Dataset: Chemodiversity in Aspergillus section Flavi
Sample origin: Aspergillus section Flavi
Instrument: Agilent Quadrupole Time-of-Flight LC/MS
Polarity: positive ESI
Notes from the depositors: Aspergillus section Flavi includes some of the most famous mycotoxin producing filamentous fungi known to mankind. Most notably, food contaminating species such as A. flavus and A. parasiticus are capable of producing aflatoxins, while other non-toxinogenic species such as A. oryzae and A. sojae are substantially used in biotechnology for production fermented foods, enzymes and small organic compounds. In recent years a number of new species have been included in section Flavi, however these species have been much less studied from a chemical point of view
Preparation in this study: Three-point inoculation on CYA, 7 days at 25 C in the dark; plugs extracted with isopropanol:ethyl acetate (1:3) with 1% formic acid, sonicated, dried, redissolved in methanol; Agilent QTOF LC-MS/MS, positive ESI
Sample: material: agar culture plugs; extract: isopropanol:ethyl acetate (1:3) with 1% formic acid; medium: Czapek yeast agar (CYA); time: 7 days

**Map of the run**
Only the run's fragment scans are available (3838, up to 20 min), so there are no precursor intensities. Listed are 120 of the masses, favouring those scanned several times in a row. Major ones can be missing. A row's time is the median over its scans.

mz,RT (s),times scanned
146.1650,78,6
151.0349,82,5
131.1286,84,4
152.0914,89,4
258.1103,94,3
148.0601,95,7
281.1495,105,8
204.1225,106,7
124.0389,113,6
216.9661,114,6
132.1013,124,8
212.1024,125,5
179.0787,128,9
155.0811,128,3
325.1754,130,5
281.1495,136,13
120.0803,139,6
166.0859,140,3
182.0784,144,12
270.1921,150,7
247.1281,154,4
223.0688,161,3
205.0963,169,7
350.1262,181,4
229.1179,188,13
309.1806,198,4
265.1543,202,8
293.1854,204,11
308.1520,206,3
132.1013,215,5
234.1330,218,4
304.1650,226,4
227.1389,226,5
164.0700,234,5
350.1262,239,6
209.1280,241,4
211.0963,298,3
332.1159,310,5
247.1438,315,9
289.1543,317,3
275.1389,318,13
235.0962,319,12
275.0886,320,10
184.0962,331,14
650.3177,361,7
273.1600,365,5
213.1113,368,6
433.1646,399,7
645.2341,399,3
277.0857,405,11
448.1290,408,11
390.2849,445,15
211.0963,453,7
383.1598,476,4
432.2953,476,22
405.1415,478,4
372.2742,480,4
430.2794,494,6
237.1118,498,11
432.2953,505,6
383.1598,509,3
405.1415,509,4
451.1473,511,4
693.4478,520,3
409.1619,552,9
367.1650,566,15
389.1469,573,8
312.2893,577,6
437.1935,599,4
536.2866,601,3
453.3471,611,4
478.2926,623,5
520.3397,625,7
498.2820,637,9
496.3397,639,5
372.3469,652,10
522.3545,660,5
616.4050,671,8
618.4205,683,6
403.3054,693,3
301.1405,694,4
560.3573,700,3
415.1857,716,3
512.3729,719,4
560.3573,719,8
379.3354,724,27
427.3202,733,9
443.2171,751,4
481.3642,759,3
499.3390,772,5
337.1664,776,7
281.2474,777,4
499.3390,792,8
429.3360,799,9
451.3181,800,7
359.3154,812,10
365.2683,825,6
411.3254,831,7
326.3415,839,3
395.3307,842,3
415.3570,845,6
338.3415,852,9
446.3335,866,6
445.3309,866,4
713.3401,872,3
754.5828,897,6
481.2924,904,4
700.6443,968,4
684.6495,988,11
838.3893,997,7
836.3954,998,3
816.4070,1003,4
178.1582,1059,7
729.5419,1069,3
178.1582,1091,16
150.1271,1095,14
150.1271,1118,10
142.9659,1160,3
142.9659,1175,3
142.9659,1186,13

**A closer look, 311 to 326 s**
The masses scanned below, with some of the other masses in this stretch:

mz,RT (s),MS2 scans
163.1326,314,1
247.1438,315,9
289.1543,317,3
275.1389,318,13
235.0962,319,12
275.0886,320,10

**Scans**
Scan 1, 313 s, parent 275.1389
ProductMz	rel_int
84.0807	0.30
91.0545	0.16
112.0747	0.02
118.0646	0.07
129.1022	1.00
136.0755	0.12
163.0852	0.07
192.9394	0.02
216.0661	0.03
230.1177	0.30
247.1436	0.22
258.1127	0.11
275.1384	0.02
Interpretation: Ion formula probably C15H19N2O3+.
Fragment ions: m/z 275.1384 precursor | m/z 258.1127 C15H16NO3+ (NH3 lost) | m/z 247.1436 C14H19N2O2+ (CO lost) | m/z 230.1177 C14H16NO2+ (CH3NO lost) | m/z 163.0852 C9H11N2O+ | m/z 136.0755 C8H10NO+ | m/z 129.1022 C6H13N2O+ | m/z 118.0646 C8H8N+ | m/z 91.0545 C7H7+ | m/z 84.0807 C5H10N+

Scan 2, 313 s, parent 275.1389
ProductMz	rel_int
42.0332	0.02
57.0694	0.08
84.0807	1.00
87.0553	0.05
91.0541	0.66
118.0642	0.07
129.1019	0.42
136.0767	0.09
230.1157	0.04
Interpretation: Ion formula probably C15H19N2O3+.
Fragment ions: m/z 129.1019 C6H13N2O+ | m/z 118.0642 C8H8N+ | m/z 91.0541 C7H7+ | m/z 87.0553 C3H7N2O+ | m/z 84.0807 C5H10N+ | m/z 57.0694 C4H9+

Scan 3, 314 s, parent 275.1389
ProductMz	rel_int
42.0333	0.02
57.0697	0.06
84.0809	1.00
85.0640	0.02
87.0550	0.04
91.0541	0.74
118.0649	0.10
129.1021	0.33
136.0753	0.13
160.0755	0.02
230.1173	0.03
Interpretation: Ion formula probably C15H19N2O3+.
Fragment ions: m/z 136.0753 C8H10NO+ | m/z 129.1021 C6H13N2O+ | m/z 118.0649 C8H8N+ | m/z 91.0541 C7H7+ | m/z 84.0809 C5H10N+ | m/z 57.0697 C4H9+

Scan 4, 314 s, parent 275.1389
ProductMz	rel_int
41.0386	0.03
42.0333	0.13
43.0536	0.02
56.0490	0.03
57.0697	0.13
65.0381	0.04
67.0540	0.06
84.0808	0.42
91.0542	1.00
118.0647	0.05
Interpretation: Ion formula probably C15H19N2O3+.
Fragment ions: m/z 118.0647 C8H8N+ | m/z 91.0542 C7H7+ | m/z 84.0808 C5H10N+ | m/z 67.0540 C5H7+ | m/z 65.0381 C5H5+ | m/z 57.0697 C4H9+ | m/z 42.0333 C2H4N+

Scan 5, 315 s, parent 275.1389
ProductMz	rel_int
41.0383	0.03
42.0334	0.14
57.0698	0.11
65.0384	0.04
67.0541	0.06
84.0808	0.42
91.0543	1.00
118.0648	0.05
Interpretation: Ion formula probably C15H19N2O3+.
Fragment ions: m/z 118.0648 C8H8N+ | m/z 91.0543 C7H7+ | m/z 84.0808 C5H10N+ | m/z 67.0541 C5H7+ | m/z 65.0384 C5H5+ | m/z 57.0698 C4H9+ | m/z 42.0334 C2H4N+

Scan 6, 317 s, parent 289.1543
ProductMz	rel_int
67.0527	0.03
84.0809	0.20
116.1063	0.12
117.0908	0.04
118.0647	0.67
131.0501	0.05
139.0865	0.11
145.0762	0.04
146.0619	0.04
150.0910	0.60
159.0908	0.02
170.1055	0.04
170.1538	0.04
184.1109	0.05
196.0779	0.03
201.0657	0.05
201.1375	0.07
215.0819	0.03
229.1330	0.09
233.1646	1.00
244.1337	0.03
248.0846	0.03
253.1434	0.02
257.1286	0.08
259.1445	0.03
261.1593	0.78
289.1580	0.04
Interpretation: Ion C16H21N2O3+, likely [M+H]+ of C16H20N2O3; structure open.
Fragment ions: m/z 261.1593 C15H21N2O2+ (CO lost) | m/z 257.1286 C15H17N2O2+ (CH4O lost) | m/z 233.1646 C14H21N2O+ (C2O2 lost) | m/z 229.1330 C14H17N2O+ (C2H4O2 lost) | m/z 201.1375 C13H17N2+ (C3H4O3 lost) | m/z 201.0657 C11H9N2O2+ (C5H12O lost) | m/z 184.1109 C13H14N+ | m/z 150.0910 C9H12NO+ | m/z 139.0865 C7H11N2O+ | m/z 118.0647 C8H8N+ | m/z 117.0908 C6H13O2+ | m/z 116.1063 C6H14NO+ | m/z 84.0809 C5H10N+
Structure candidates for C16H20N2O3 [M+H]+, most likely first: COC1(Cc2ccccc2)N=C(O)C(=CC(C)C)N=C1O: 0.14 | COc1ccc(N2CC(=O)NC3(CCCC3)C2=O)cc1C: 0.03 | none of these: 0.83

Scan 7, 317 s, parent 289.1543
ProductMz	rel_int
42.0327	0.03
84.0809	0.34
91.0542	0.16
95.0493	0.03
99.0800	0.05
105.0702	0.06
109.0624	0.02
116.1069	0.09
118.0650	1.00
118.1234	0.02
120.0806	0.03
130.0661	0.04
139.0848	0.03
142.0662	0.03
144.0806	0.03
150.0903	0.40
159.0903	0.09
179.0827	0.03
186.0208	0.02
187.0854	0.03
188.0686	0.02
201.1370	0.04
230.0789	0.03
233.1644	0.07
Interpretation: Ion C16H21N2O3+, likely [M+H]+ of C16H20N2O3; structure open.
Fragment ions: m/z 233.1644 C14H21N2O+ (C2O2 lost) | m/z 159.0903 C10H11N2+ | m/z 150.0903 C9H12NO+ | m/z 118.0650 C8H8N+ | m/z 116.1069 C6H14NO+ | m/z 105.0702 C8H9+ | m/z 99.0800 C6H11O+ | m/z 91.0542 C7H7+ | m/z 84.0809 C5H10N+

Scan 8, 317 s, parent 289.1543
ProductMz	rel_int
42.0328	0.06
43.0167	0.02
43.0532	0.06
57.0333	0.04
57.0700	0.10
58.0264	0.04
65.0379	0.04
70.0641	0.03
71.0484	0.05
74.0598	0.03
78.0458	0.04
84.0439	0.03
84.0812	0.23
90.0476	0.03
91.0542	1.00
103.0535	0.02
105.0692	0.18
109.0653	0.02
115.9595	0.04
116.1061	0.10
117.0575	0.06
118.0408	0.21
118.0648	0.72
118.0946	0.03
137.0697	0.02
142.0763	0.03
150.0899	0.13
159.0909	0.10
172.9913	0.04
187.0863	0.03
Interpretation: Ion C16H21N2O3+, likely [M+H]+ of C16H20N2O3; structure open.
Fragment ions: m/z 159.0909 C10H11N2+ | m/z 150.0899 C9H12NO+ | m/z 118.0648 C8H8N+ | m/z 118.0408 C8H6O+• | m/z 116.1061 C6H14NO+ | m/z 105.0692 C8H9+ | m/z 91.0542 C7H7+ | m/z 84.0812 C5H10N+ | m/z 71.0484 C4H7O+ | m/z 57.0700 C4H9+ | m/z 43.0532 C3H7+ | m/z 42.0328 C2H4N+

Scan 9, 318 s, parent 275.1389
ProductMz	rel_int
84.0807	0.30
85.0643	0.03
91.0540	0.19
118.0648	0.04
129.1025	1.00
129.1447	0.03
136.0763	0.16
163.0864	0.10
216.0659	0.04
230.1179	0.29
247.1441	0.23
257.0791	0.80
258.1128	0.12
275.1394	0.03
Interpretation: Ion formula probably C15H19N2O3+.
Fragment ions: m/z 275.1394 precursor | m/z 258.1128 C15H16NO3+ (NH3 lost) | m/z 247.1441 C14H19N2O2+ (CO lost) | m/z 230.1179 C14H16NO2+ (CH3NO lost) | m/z 163.0864 C9H11N2O+ | m/z 129.1025 C6H13N2O+ | m/z 91.0540 C7H7+ | m/z 84.0807 C5H10N+

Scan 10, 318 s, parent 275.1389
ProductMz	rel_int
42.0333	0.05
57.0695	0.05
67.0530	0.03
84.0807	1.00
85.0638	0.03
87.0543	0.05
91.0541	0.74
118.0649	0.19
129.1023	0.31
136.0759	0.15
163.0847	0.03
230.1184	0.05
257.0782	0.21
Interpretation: Ion formula probably C15H19N2O3+.
Fragment ions: m/z 136.0759 C8H10NO+ | m/z 129.1023 C6H13N2O+ | m/z 118.0649 C8H8N+ | m/z 91.0541 C7H7+ | m/z 87.0543 C3H7N2O+ | m/z 84.0807 C5H10N+ | m/z 57.0695 C4H9+ | m/z 42.0333 C2H4N+

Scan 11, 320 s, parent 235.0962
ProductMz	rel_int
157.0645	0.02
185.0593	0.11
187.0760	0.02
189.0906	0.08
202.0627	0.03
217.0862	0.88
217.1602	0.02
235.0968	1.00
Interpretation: Ion C13H15O4+, likely [M+H]+ of C13H14O4; structure open.
Fragment ions: m/z 235.0968 precursor | m/z 217.0862 C13H13O3+ (H2O lost) | m/z 189.0906 C12H13O2+ (CH2O2 lost) | m/z 185.0593 C12H9O2+

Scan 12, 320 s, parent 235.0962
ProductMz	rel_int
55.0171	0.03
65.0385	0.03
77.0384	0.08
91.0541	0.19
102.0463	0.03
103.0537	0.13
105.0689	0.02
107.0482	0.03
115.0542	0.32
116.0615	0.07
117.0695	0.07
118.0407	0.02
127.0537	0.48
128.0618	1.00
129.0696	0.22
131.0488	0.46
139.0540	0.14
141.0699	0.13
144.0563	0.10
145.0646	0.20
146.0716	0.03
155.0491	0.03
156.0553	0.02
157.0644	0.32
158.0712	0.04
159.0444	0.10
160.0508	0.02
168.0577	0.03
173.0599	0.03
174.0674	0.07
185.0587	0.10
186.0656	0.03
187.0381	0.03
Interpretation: Ion formula C13H15O4+; adduct and structure open.
Fragment ions: m/z 185.0587 C12H9O2+ | m/z 159.0444 C10H7O2+ (C3H8O2 lost) | m/z 157.0644 C11H9O+ (C2H6O3 lost) | m/z 145.0646 C10H9O+ (C3H6O3 lost) | m/z 141.0699 C11H9+ (C2H6O4 lost) | m/z 139.0540 C11H7+ | m/z 131.0488 C9H7O+ | m/z 129.0696 C10H9+ | m/z 128.0618 C10H8+• | m/z 127.0537 C10H7+ | m/z 117.0695 C9H9+ | m/z 115.0542 C9H7+ | m/z 103.0537 C8H7+ | m/z 91.0541 C7H7+ | m/z 77.0384 C6H5+

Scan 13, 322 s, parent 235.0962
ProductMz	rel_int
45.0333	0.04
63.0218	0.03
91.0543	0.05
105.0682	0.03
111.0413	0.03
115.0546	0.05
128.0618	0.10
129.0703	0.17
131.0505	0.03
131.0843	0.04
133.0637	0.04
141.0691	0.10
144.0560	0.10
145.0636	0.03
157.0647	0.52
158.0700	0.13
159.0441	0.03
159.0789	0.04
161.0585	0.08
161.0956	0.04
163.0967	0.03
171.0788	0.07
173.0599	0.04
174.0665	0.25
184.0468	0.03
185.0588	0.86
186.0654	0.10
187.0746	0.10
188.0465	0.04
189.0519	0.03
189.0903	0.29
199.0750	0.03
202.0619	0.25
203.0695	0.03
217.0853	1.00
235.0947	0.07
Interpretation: Ion C13H15O4+, likely [M+H]+ of C13H14O4; structure open.
Fragment ions: m/z 235.0947 precursor | m/z 217.0853 C13H13O3+ (H2O lost) | m/z 202.0619 C12H10O3+• | m/z 189.0903 C12H13O2+ (CH2O2 lost) | m/z 187.0746 C12H11O2+ (CH4O2 lost) | m/z 185.0588 C12H9O2+ | m/z 174.0665 C11H10O2+• | m/z 161.0585 C10H9O2+ (C3H6O2 lost) | m/z 157.0647 C11H9O+ (C2H6O3 lost) | m/z 141.0691 C11H9+ (C2H6O4 lost) | m/z 133.0637 C9H9O+ | m/z 129.0703 C10H9+ | m/z 115.0546 C9H7+ | m/z 91.0543 C7H7+ | m/z 45.0333 C2H5O+

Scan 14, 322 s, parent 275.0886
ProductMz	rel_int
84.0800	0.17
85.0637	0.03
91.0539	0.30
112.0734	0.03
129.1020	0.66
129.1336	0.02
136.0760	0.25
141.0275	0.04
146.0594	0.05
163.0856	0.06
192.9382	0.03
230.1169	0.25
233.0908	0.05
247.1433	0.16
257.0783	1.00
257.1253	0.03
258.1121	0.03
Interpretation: Mass differences fit H2O to 257.0783. Low-mass fragments fit 129.1020 C6H13N2O+, 91.0539 C7H7+, 84.0800 C5H10N+.

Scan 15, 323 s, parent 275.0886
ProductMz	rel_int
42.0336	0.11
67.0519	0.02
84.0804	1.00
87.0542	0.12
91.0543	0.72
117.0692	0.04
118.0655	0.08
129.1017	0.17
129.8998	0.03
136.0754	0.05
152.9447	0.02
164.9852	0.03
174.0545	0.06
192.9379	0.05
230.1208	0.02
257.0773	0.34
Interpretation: Level 4: C11H10N6O3 | [M+H]+.
Fragment ions: m/z 257.0773 C11H9N6O2+ (H2O lost) | m/z 136.0754 C8H10NO+ | m/z 118.0655 C8H8N+ | m/z 91.0543 C7H7+ | m/z 87.0542 C3H7N2O+ | m/z 42.0336 C2H4N+

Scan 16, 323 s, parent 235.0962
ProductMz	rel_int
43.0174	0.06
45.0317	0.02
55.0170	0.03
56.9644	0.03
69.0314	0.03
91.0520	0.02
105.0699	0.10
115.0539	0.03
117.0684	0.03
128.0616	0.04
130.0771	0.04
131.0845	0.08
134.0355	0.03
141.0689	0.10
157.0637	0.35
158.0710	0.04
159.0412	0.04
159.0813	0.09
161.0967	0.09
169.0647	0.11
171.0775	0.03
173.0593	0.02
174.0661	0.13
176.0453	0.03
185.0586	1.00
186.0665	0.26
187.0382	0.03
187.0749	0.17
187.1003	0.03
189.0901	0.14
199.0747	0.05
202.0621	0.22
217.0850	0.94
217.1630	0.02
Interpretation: Ion C13H15O4+, likely [M+H]+ of C13H14O4; structure open.
Fragment ions: m/z 217.0850 C13H13O3+ (H2O lost) | m/z 202.0621 C12H10O3+• | m/z 199.0747 C13H11O2+ (2 H2O lost) | m/z 189.0901 C12H13O2+ (CH2O2 lost) | m/z 187.0749 C12H11O2+ (CH4O2 lost) | m/z 186.0665 C12H10O2+• | m/z 185.0586 C12H9O2+ | m/z 174.0661 C11H10O2+• | m/z 169.0647 C12H9O+ | m/z 157.0637 C11H9O+ (C2H6O3 lost) | m/z 141.0689 C11H9+ (C2H6O4 lost) | m/z 131.0845 C10H11+ | m/z 105.0699 C8H9+ | m/z 43.0174 C2H3O+

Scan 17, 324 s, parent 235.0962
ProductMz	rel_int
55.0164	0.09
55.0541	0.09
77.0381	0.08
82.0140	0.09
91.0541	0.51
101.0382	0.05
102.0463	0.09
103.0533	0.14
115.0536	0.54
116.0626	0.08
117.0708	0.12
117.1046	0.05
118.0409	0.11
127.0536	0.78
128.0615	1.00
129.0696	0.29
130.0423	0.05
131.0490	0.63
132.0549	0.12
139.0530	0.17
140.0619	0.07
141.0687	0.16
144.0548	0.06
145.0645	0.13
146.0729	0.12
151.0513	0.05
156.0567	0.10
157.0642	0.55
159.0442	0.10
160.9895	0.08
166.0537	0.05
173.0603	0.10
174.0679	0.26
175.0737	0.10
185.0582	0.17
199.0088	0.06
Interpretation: Ion formula C13H15O4+; adduct and structure open.
Fragment ions: m/z 174.0679 C11H10O2+• | m/z 159.0442 C10H7O2+ (C3H8O2 lost) | m/z 157.0642 C11H9O+ (C2H6O3 lost) | m/z 156.0567 C11H8O+• | m/z 146.0729 C10H10O+• | m/z 145.0645 C10H9O+ (C3H6O3 lost) | m/z 141.0687 C11H9+ (C2H6O4 lost) | m/z 139.0530 C11H7+ | m/z 131.0490 C9H7O+ | m/z 129.0696 C10H9+ | m/z 128.0615 C10H8+• | m/z 127.0536 C10H7+ | m/z 118.0409 C8H6O+• | m/z 115.0536 C9H7+ | m/z 103.0533 C8H7+ | m/z 101.0382 C8H5+ | m/z 91.0541 C7H7+ | m/z 77.0381 C6H5+ | m/z 55.0541 C4H7+

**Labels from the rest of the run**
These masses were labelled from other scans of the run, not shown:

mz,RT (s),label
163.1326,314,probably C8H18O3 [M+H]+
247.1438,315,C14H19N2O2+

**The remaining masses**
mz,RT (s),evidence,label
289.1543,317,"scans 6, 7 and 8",probably C16H20N2O3 [M+H]+
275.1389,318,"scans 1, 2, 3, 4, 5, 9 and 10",tentatively C15H19N2O3+
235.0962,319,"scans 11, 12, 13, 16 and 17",probably C13H14O4 [M+H]+
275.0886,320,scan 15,probably C11H10N6O3 [M+H]+